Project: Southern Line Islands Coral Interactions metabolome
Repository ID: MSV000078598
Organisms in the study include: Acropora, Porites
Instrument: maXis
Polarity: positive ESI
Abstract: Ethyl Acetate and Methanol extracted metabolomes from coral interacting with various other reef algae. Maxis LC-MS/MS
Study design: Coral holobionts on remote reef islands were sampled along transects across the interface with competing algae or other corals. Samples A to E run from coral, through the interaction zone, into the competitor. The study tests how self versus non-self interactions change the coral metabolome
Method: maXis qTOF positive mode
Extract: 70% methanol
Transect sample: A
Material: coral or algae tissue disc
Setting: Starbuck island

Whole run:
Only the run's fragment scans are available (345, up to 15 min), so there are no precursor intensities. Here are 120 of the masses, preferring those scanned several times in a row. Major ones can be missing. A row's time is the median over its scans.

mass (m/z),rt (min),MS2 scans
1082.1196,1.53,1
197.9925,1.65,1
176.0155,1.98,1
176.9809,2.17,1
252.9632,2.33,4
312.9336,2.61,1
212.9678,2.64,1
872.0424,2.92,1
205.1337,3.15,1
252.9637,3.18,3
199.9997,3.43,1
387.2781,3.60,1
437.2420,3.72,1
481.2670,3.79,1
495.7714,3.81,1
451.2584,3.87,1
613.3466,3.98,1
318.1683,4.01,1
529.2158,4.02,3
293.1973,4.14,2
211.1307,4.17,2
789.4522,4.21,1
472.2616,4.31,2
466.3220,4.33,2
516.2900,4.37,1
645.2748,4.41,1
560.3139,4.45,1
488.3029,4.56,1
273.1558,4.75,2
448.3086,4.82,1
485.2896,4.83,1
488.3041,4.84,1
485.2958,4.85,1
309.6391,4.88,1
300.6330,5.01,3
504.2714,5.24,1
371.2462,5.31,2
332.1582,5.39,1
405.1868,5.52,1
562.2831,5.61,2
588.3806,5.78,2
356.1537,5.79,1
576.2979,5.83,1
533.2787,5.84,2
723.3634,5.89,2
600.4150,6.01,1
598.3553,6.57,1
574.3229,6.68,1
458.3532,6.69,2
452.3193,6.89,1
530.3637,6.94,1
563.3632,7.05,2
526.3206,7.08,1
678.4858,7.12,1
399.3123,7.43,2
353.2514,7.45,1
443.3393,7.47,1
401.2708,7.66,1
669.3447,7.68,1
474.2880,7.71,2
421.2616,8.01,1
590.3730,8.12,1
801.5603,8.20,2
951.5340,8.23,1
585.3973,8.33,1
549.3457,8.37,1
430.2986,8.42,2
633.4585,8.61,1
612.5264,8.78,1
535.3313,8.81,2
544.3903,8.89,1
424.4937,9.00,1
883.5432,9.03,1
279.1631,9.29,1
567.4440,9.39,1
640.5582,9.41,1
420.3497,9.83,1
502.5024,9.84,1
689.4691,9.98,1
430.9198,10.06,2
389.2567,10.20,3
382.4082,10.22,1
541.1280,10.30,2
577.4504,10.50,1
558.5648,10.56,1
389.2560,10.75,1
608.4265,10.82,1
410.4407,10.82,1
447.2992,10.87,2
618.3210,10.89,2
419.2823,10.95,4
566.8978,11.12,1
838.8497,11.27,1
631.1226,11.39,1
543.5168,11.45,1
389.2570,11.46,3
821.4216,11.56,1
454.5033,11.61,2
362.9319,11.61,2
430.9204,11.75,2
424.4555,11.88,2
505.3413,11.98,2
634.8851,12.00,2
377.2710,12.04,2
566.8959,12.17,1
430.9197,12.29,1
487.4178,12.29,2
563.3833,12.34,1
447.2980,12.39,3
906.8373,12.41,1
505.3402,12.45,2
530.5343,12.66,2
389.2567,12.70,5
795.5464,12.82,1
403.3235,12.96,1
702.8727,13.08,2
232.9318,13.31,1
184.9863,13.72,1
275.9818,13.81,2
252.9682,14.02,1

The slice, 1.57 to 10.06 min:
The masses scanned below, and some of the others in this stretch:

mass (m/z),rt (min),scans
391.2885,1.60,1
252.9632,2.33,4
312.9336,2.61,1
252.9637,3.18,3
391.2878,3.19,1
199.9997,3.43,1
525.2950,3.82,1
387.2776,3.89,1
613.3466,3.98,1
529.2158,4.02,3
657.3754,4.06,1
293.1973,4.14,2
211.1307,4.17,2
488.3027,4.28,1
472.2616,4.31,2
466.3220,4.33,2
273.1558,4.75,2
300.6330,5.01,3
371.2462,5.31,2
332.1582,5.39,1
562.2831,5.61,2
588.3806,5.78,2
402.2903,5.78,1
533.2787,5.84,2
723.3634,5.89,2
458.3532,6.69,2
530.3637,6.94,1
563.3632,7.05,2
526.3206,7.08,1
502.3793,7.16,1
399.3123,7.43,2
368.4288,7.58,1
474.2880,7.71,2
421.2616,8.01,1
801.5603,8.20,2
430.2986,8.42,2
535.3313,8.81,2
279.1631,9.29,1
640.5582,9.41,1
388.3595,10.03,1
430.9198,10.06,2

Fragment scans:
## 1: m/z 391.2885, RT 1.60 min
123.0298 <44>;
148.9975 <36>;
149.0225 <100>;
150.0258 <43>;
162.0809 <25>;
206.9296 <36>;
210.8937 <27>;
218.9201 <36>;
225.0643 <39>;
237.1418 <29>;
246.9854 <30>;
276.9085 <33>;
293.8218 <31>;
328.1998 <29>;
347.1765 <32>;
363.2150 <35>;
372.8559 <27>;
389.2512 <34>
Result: Best ion formula, uncertain: C24H39O4+. A better scan would help confirm this. Much of the strong signal is not assigned to this ion.

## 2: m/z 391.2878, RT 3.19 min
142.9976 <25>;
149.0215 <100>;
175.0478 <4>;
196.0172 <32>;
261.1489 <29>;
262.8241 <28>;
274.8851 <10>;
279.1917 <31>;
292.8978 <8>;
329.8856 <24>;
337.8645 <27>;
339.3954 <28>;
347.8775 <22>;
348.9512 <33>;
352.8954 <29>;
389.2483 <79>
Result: Best ion formula, uncertain: C24H39O4+. A better scan would help confirm this. Much of the strong signal is not assigned to this ion.

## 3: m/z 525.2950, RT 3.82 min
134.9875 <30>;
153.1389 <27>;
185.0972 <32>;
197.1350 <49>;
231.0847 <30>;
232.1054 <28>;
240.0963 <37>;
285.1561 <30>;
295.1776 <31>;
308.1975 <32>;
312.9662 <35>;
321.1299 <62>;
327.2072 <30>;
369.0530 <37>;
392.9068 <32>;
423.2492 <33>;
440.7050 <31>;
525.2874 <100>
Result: Best ion formula, uncertain: C22H46NaO12+. Another ion of the same compound would help confirm this.

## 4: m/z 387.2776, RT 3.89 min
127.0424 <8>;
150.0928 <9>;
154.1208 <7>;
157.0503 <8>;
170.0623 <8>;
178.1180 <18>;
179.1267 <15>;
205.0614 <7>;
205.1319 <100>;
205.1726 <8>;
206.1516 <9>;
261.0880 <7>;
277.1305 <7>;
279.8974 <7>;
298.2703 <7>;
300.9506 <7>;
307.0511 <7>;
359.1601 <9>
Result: Best ion formula, uncertain: C20H36N4NaO2+. A better scan would help confirm this.
Peak formulas, by exact mass:
m/z 150.0928 C9H12NO+
m/z 179.1267 C7H16N4Na+

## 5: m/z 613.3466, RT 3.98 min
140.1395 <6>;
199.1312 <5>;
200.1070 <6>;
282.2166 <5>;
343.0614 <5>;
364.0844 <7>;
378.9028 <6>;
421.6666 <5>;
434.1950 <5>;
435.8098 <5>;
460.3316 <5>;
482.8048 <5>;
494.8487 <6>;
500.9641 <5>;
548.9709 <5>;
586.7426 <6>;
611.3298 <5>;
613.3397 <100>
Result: Best ion formula, uncertain: C26H54NaO14+. Another ion of the same compound would help confirm this.

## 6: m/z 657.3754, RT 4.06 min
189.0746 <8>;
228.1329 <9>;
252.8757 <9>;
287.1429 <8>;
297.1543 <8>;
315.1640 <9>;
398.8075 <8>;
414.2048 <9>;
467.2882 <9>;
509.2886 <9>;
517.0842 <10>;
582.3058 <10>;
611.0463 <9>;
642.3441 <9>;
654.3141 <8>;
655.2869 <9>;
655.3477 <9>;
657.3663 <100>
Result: Best ion formula, uncertain: C28H58NaO15+. Another ion of the same compound would help confirm this.

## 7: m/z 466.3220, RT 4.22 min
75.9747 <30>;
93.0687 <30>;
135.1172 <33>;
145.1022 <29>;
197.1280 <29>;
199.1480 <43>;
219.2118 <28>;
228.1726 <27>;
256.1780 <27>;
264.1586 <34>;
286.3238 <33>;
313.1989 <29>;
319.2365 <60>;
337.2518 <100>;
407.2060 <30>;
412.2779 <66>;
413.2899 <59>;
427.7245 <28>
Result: [M+H]+ of C26H43NO6; probably glycocholic acid, CC(CCC(=O)NCC(=O)O)C1CCC2C3C(O)CC4CC(O)CCC4(C)C3CC(O)C12C or a near isomer. A better scan would help confirm this.
Peak formulas, by exact mass:
m/z 93.0687 C7H9+
m/z 135.1172 C10H15+
m/z 145.1022 C11H13+
m/z 199.1480 C15H19+
m/z 219.2118 C16H27+
m/z 264.1586 C15H22NO3+
m/z 313.1989 C17H29O5+ loss of C9H15NO
m/z 337.2518 C24H33O+
m/z 413.2899 C23H41O6+ loss of C3H3N

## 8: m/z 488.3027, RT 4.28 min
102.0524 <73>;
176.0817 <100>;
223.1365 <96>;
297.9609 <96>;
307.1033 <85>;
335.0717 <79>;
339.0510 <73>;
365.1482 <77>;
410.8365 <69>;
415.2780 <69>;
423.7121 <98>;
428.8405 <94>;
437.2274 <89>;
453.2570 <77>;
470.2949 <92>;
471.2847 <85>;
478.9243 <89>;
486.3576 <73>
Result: Appears at about the same time as scan 7, and together they fit one molecule, C26H43NO6, as [M+H]+ there and [M+Na]+ here. That would make the ion C26H43NNaO6+.

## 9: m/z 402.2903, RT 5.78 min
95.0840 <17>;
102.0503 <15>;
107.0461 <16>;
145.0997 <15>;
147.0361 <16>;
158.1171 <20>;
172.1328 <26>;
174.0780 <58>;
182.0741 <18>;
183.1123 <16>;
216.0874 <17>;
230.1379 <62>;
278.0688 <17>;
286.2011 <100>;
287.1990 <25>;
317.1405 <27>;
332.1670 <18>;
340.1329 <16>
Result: Best ion formula, uncertain: C21H40NO6+. A better scan would help confirm this.

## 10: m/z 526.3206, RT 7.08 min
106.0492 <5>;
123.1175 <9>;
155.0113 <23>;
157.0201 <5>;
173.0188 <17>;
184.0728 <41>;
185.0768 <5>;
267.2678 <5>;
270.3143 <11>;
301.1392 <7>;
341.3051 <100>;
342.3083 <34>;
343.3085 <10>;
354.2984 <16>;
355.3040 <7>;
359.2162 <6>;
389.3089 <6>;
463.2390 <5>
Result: A weak lead: LPS 18:0, C24H48NO9P, [M+H]+.
Peak formulas, by exact mass:
m/z 106.0492 C3H8NO3+
m/z 123.1175 C9H15+
m/z 184.0728 C5H15NO4P+
m/z 267.2678 C18H35O+
m/z 270.3143 C18H40N+
m/z 301.1392 C11H26O7P+
m/z 341.3051 C21H41O3+ loss of C3H8NO6P
m/z 354.2984 C21H40NO3+ loss of C3H9O6P
m/z 359.2162 C15H36O7P+ loss of C9H13NO2

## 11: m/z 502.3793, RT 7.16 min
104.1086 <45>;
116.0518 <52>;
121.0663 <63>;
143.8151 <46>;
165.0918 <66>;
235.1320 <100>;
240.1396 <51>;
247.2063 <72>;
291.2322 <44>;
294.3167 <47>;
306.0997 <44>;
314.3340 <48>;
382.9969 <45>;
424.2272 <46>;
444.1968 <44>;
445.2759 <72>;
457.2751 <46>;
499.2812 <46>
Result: Best ion formula, uncertain: C27H52NO7+. A better scan would help confirm this. Much of the strong signal is not assigned to this ion.

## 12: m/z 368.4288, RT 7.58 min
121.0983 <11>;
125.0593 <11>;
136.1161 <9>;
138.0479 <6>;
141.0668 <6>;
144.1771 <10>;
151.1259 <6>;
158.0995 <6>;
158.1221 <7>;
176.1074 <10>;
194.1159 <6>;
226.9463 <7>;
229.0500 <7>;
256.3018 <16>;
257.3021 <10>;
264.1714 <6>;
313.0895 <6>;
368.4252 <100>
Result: Best ion formula, uncertain: C25H54N+. A better scan would help confirm this.

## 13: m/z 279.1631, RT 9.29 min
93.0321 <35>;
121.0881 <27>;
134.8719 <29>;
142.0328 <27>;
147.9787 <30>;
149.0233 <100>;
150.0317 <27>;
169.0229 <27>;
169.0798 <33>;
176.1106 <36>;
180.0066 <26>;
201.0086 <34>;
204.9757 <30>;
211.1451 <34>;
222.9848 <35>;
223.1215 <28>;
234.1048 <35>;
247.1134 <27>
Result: Best ion formula, uncertain: C16H23O4+. A better scan would help confirm this. Much of the strong signal is not assigned to this ion.

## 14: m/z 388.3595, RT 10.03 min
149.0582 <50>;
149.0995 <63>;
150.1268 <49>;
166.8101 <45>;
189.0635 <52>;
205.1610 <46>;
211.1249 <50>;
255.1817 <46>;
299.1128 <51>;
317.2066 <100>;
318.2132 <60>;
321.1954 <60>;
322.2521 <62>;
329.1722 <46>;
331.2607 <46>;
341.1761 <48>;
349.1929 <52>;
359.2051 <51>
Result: Best ion formula, uncertain: C24H47NNaO+. Another ion of the same compound would help confirm this. Much of the strong signal is not assigned to this ion.

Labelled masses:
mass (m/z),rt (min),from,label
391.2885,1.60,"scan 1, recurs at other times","tentatively C24H39O4+ (the spectrum may be mixed) (perhaps background, or a peak's tail)"
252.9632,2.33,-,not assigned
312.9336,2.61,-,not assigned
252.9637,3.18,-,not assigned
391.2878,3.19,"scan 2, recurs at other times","tentatively C24H39O4+ (the spectrum may be mixed) (perhaps background, or a peak's tail)"
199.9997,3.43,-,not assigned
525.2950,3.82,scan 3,"tentatively C22H46NaO12+, in a PEG-type series, so probably a contaminant"
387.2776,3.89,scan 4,tentatively C20H36N4NaO2+
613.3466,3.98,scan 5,"tentatively C26H54NaO14+, in a PEG-type series, so probably a contaminant"
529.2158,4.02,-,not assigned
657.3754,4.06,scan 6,"tentatively C28H58NaO15+, in a PEG-type series, so probably a contaminant"
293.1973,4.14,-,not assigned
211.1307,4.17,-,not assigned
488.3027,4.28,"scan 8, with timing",probably [M+Na]+ of the molecule that gives 466.3220 (likely glycocholic acid or an isomer)
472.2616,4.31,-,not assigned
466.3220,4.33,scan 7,"likely glycocholic acid or an isomer, C26H43NO6 [M+H]+"
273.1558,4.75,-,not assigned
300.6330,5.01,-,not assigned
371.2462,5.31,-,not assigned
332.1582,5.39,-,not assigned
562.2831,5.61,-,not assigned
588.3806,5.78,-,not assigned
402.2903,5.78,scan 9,tentatively C21H40NO6+
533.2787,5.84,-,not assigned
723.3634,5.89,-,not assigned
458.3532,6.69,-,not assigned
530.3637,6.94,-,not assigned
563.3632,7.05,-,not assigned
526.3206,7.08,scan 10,"tentatively LPS 18:0, C24H48NO9P [M+H]+"
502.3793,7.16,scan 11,tentatively C27H52NO7+ (the spectrum may be mixed)
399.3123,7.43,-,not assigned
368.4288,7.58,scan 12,tentatively C25H54N+
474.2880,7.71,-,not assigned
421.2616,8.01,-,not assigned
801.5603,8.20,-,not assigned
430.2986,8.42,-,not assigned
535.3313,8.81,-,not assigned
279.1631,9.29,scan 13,tentatively C16H23O4+ (the spectrum may be mixed)
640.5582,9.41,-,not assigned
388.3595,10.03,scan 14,tentatively C24H47NNaO+ (the spectrum may be mixed)
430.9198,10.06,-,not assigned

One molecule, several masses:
- At 4.33 min, 2 masses probably come from one molecule, likely glycocholic acid or an isomer (C26H43NO6): 466.3220 [M+H]+ and 488.3027 [M+Na]+.